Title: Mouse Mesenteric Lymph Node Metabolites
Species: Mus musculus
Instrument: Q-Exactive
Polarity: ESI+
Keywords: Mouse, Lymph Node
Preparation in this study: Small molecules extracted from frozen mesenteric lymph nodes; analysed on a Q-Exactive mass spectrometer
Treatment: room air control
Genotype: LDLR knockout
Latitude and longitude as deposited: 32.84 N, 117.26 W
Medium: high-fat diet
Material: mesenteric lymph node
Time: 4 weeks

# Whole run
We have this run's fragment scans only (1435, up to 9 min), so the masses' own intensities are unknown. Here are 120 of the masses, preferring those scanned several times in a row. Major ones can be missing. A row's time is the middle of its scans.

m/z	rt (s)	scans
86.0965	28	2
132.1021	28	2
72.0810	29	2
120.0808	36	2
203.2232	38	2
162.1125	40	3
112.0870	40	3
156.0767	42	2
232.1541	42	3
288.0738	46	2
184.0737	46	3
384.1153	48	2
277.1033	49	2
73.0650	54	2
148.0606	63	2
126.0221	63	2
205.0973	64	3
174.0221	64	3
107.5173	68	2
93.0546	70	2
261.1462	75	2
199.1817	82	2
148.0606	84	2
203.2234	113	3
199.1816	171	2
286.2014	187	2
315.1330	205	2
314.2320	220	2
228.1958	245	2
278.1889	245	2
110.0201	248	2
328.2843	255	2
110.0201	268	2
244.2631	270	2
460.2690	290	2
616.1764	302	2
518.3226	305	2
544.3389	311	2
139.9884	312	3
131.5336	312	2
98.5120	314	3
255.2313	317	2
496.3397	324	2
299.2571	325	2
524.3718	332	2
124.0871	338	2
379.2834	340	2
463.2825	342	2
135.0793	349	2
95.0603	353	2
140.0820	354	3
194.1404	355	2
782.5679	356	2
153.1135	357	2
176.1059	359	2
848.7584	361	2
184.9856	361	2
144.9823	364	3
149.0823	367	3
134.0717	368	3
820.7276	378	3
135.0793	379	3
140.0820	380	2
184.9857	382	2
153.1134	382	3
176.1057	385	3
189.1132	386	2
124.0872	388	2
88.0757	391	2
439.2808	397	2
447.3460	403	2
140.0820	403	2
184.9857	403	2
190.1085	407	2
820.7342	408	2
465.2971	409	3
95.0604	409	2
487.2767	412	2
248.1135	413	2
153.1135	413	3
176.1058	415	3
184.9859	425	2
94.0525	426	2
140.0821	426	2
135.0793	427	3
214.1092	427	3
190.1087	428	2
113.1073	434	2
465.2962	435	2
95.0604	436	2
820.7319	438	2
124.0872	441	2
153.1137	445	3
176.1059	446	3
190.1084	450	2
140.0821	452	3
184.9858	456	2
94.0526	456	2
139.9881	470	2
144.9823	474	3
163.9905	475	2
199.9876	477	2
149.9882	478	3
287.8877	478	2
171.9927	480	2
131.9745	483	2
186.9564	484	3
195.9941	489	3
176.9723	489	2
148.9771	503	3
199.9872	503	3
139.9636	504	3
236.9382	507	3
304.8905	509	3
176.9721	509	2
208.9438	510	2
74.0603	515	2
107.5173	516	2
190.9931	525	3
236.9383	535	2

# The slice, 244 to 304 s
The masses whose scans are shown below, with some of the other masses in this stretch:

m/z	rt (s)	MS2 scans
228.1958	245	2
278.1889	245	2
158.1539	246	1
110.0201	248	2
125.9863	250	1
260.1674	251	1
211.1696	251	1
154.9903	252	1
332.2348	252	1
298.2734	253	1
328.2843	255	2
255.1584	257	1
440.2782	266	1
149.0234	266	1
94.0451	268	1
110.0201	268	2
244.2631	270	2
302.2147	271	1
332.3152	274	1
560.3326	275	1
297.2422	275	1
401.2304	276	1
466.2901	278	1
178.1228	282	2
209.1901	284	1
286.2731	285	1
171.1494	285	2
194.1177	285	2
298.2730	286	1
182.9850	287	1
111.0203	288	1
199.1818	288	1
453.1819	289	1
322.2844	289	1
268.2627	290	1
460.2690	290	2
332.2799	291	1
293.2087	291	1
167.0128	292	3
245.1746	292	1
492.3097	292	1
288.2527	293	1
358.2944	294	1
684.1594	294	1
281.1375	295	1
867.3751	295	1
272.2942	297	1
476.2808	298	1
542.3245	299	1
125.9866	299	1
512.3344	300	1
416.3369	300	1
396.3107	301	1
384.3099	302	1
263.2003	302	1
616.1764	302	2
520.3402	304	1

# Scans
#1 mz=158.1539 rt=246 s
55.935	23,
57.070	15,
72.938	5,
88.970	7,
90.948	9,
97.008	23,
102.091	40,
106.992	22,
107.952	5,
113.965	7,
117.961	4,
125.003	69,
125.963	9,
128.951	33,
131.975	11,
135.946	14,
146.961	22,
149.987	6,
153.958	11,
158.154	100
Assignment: Ion C9H20NO+, likely [M+H]+ of C9H19NO; structure open. Some main peaks are unassigned, so the spectrum may be mixed.

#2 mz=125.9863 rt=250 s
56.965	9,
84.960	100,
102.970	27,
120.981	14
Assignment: Reads as calcium adduct ion (CaC3H4NO2+). (p = 0.65)

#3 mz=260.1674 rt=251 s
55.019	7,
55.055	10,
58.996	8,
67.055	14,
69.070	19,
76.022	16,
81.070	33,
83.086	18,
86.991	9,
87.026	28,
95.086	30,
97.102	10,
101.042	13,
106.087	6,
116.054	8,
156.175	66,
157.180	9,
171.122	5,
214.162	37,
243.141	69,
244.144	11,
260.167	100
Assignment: [M+H]+ of C13H25NO2S; best candidate, uncertain: 2-nonyl-1,3-thiazolidine-4-carboxylic acid, CCCCCCCCCC1NC(C(=O)O)CS1. (p = 0.57).
Structure candidates for C13H25NO2S [M+H]+, most likely first:
- 2-nonyl-1,3-thiazolidine-4-carboxylic acid, CCCCCCCCCC1NC(C(=O)O)CS1: 0.57
- other: 0.43
Annotated peaks:
- 260.167: C13H26NO2S+ precursor
- 243.141: C13H23O2S+
- 214.162: C12H24NS+
- 156.175: C10H22N+
- 116.054: C5H10NS+
- 106.087: C4H12NO2+
- 101.042: C5H9S+
- 97.102: C7H13+
- 95.086: C7H11+
- 87.026: C4H7S+
- 86.991: C3H3OS+
- 83.086: C6H11+
- 81.070: C6H9+
- 76.022: C2H6NS+
- 69.070: C5H9+
- 67.055: C5H7+
- 58.996: C2H3S+
- 55.055: C4H7+
- 55.019: C3H3O+

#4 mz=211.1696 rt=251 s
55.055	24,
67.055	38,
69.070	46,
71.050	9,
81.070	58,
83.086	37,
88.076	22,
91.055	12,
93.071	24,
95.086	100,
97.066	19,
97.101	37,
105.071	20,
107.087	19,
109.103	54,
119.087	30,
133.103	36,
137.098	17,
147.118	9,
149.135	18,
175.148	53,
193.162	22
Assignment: Probably FA 13:1;O, C13H24O3, as [M+H-H2O]+. (p = 0.74).
Annotated peaks:
- 175.148: C13H19+
- 97.101: C7H13+
- 97.066: C6H9O+
- 95.086: C7H11+
- 93.071: C7H9+
- 91.055: C7H7+
- 83.086: C6H11+
- 81.070: C6H9+
- 71.050: C4H7O+
- 69.070: C5H9+
- 67.055: C5H7+
- 55.055: C4H7+

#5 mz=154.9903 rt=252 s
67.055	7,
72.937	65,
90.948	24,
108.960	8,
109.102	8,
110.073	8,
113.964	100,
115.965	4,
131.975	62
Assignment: Reads as inorganic or metal-containing ion. (p = 0.80)

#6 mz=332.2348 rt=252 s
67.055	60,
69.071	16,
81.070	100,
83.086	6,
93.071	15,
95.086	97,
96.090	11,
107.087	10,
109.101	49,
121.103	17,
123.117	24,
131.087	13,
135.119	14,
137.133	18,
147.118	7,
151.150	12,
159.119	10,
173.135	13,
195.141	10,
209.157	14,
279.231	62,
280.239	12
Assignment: By mass alone: 137.133 C10H17+, 123.117 C9H15+, 109.101 C8H13+, 107.087 C8H11+, 95.086 C7H11+, 93.071 C7H9+, 83.086 C6H11+, 81.070 C6H9+, 69.071 C5H9+, 67.055 C5H7+. Candidate ion formulas, none certain: C17H35NO3P+ 0.09.

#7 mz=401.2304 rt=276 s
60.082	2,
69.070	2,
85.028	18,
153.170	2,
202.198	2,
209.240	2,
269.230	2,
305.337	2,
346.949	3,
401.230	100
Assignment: By mass alone: 85.028 C4H5O2+, 69.070 C5H9+, 60.082 C3H10N+.

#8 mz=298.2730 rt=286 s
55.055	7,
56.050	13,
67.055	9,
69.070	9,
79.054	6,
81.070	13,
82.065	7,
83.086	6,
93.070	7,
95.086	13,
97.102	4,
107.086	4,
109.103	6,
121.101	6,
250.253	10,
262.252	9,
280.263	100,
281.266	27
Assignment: Tentatively the lipid SPB 18:2;O2 (C18H35NO2, [M+H]+). (p = 0.60).
Annotated peaks:
- 280.263: C18H34NO+
- 262.252: C18H32N+
- 250.253: C17H32N+
- 121.101: C9H13+
- 107.086: C8H11+
- 97.102: C7H13+
- 95.086: C7H11+
- 93.070: C7H9+
- 83.086: C6H11+
- 82.065: C5H8N+
- 81.070: C6H9+
- 79.054: C6H7+
- 69.070: C5H9+
- 67.055: C5H7+
- 56.050: C3H6N+
- 55.055: C4H7+

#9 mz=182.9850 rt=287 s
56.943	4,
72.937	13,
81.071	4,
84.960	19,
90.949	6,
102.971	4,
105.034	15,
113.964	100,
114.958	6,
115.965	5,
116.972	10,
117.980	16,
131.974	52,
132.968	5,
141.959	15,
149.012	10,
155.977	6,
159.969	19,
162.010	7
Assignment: Reads as inorganic or metal-containing ion. (p = 0.80)

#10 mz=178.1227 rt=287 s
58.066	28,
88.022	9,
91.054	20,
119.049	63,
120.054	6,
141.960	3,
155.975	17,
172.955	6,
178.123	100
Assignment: Tentative composition C11H16NO+. This spectrum alone may not be enough to confirm it. (p = 0.54).
Annotated peaks:
- 178.123: C11H16NO+ precursor
- 119.049: C8H7O+
- 91.054: C7H7+
- 58.066: C3H8N+

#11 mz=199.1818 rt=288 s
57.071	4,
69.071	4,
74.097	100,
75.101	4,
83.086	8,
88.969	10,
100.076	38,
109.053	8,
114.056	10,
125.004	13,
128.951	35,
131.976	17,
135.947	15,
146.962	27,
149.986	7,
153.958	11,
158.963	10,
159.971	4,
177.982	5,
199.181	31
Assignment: Ion C11H23N2O+, likely [M+H]+ of C11H22N2O; structure open. (p = 0.90).
Structure candidates for C11H22N2O [M+H]+, most likely first:
- 3-cyclohexyl-1,1-diethylurea, CCN(CC)C(=O)NC1CCCCC1: 0.11
- 3-(cyclopentylmethyl)-1,1-diethylurea, CCN(CC)C(=O)NCC1CCCC1: 0.03
- other: 0.86
Annotated peaks:
- 199.181: C11H23N2O+ precursor
- 100.076: C5H10NO+
- 83.086: C6H11+
- 74.097: C4H12N+
- 69.071: C5H9+
- 57.071: C4H9+

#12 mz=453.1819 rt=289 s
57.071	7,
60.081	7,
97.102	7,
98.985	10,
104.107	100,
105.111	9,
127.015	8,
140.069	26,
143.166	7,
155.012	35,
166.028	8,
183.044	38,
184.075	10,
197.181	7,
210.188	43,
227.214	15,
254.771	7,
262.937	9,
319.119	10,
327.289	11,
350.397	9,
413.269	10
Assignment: By mass alone: 104.107 C5H14NO+, 97.102 C7H13+, 60.081 C3H10N+, 57.071 C4H9+.

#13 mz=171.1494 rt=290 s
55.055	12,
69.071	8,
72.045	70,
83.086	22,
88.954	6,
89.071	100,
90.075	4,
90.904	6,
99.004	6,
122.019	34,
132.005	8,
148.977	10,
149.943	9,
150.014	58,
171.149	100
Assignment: [M+H]+ of C9H18N2O; best candidate, uncertain: 3-Cyclohexyl-1,1-dimethylurea, CN(C)C(=O)NC1CCCCC1. (p = 0.62).
Structure candidates for C9H18N2O [M+H]+, most likely first:
- 3-Cyclohexyl-1,1-dimethylurea, CN(C)C(=O)NC1CCCCC1: 0.62
- other: 0.38
Annotated peaks:
- 171.149: C9H19N2O+ precursor
- 89.071: C3H9N2O+
- 83.086: C6H11+
- 72.045: C3H6NO+
- 69.071: C5H9+
- 55.055: C4H7+

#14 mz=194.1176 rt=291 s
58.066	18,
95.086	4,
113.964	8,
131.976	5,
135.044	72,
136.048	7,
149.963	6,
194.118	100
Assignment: Tentative composition C11H16NO2+. (p = 0.66).
Structure candidates for C11H16NO2 [M]+, most likely first:
- (3-carboxyphenyl)methyl-trimethylazanium, C[N+](C)(C)Cc1cccc(C(=O)O)c1: 0.27
- (4-carboxyphenyl)methyl-trimethylazanium, C[N+](C)(C)Cc1ccc(C(=O)O)cc1: 0.05
- other: 0.68
Annotated peaks:
- 194.118: C11H16NO2+ precursor
- 135.044: C8H7O2+
- 95.086: C7H11+
- 58.066: C3H8N+

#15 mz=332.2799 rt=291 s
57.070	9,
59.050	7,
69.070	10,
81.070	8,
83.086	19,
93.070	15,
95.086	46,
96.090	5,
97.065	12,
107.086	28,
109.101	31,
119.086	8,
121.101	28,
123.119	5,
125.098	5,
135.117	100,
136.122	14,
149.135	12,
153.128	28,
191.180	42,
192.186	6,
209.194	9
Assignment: Ion C18H38NO4+, likely [M+NH4]+ of C18H34O4; structure open. (p = 0.88).
Structure candidates for C18H34O4 [M+NH4]+, most likely first:
- CC(C)CC(C)(C#CC(C)(CC(C)C)OCCO)OCCO: 0.29
- other: 0.71
Annotated peaks:
- 153.128: C10H17O+
- 135.117: C10H15+
- 121.101: C9H13+
- 119.086: C9H11+
- 109.101: C8H13+
- 107.086: C8H11+
- 97.065: C6H9O+
- 95.086: C7H11+
- 93.070: C7H9+
- 83.086: C6H11+
- 81.070: C6H9+
- 69.070: C5H9+
- 59.050: C3H7O+
- 57.070: C4H9+

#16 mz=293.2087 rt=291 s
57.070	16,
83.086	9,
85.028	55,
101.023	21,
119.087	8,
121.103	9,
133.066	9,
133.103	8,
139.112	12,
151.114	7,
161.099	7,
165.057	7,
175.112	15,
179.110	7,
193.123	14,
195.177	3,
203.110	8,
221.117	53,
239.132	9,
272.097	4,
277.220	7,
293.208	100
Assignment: Tentative composition C16H30NaO3+. This ion alone may not settle the call.

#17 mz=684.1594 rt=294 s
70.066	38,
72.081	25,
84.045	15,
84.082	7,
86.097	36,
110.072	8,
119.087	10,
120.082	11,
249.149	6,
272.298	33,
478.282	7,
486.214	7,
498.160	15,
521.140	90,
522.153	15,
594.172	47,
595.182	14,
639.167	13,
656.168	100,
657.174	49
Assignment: Losses from the precursor: CO to 656.168. By mass alone: 120.082 C8H10N+, 119.087 C9H11+, 86.097 C5H12N+, 84.082 C5H10N+, 84.045 C4H6NO+, 72.081 C4H10N+, 70.066 C4H8N+.

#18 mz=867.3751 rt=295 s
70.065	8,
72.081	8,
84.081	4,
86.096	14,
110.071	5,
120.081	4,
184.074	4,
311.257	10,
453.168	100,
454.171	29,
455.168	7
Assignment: By mass alone: 86.096 C5H12N+, 72.081 C4H10N+, 70.065 C4H8N+.

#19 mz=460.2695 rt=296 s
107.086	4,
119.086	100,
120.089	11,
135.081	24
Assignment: By mass alone: 119.086 C9H11+. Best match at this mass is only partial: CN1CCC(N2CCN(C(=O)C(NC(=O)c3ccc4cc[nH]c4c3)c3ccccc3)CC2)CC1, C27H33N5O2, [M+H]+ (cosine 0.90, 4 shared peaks).

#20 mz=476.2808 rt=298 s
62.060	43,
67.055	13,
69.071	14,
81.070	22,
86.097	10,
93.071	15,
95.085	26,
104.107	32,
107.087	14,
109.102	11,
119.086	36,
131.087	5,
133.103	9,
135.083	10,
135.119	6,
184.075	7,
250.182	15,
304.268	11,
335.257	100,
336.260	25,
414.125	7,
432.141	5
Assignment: The ion is C23H43NO7P+. A better scan would help confirm this. (p = 0.93).
Annotated peaks:
- 335.257: C21H35O3+
- 250.182: C15H24NO2+
- 119.086: C9H11+
- 109.102: C8H13+
- 104.107: C5H14NO+
- 95.085: C7H11+
- 93.071: C7H9+
- 86.097: C5H12N+
- 81.070: C6H9+
- 69.071: C5H9+
- 67.055: C5H7+
- 62.060: C2H8NO+

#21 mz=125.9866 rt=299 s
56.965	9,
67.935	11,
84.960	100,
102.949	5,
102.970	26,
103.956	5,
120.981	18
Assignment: Reads as calcium adduct ion (CaC3H4NO2+). (p = 0.65)

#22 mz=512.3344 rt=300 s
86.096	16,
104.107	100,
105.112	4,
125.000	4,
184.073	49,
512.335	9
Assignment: Tentatively the lipid LPC 16:0;O (C24H50NO8P, [M+H]+). (p = 0.99).
Annotated peaks:
- 512.335: C24H51NO8P+ precursor
- 184.073: C5H15NO4P+
- 125.000: C2H6O4P+
- 104.107: C5H14NO+
- 86.096: C5H12N+

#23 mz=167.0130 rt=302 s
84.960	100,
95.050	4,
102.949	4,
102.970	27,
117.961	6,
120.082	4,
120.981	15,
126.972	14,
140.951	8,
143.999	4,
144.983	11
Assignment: Reads as inorganic or metal-containing ion. (p = 0.80)

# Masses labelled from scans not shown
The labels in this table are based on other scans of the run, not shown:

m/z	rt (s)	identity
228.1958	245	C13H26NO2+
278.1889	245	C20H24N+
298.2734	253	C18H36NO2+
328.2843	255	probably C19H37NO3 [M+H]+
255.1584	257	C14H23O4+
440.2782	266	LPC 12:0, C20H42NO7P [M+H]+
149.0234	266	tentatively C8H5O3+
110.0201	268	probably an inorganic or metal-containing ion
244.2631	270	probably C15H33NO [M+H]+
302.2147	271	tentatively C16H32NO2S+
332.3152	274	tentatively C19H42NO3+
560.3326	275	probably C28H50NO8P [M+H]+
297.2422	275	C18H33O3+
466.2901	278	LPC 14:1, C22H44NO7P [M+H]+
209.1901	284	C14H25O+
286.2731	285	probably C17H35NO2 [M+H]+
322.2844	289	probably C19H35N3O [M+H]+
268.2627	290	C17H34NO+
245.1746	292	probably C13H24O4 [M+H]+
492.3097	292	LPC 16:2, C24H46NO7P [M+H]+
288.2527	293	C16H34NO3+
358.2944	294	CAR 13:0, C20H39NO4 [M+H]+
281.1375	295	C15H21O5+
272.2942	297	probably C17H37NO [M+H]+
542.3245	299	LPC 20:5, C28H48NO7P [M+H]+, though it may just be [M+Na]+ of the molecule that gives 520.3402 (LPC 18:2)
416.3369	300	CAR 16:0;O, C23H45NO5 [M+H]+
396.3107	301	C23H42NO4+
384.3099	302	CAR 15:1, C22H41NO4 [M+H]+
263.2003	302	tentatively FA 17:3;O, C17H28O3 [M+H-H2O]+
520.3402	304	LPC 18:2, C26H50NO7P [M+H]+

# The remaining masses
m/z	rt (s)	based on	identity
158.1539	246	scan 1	probably C9H19NO [M+H]+ (the spectrum may be mixed)
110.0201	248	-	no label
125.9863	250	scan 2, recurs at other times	probably a calcium adduct ion (perhaps background, or a peak's tail)
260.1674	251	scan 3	tentatively 2-nonyl-1,3-thiazolidine-4-carboxylic acid, C13H25NO2S [M+H]+
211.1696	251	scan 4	likely FA 13:1;O, C13H24O3 [M+H-H2O]+
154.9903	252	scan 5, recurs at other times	probably an inorganic or metal-containing ion (perhaps background, or a peak's tail)
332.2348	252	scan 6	no label
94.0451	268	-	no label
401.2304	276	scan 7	no label
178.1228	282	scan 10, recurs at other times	tentatively C11H16NO+ (perhaps background, or a peak's tail)
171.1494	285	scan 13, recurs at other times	tentatively 3-Cyclohexyl-1,1-dimethylurea, C9H18N2O [M+H]+ (perhaps background, or a peak's tail)
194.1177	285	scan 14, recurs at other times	tentatively C11H16NO2+ (perhaps background, or a peak's tail)
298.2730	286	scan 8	tentatively SPB 18:2;O2, C18H35NO2 [M+H]+
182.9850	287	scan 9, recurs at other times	probably an inorganic or metal-containing ion (perhaps background, or a peak's tail)
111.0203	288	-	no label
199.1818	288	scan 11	probably C11H22N2O [M+H]+
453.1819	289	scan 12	no label
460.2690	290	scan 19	no label
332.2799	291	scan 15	probably C18H34O4 [M+NH4]+
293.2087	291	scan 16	tentatively C16H30NaO3+
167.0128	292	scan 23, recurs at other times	probably an inorganic or metal-containing ion (perhaps background, or a peak's tail)
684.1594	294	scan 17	no label
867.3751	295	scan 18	no label
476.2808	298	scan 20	probably C23H43NO7P+
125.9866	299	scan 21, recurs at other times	probably a calcium adduct ion (perhaps background, or a peak's tail)
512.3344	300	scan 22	tentatively LPC 16:0;O, C24H50NO8P [M+H]+
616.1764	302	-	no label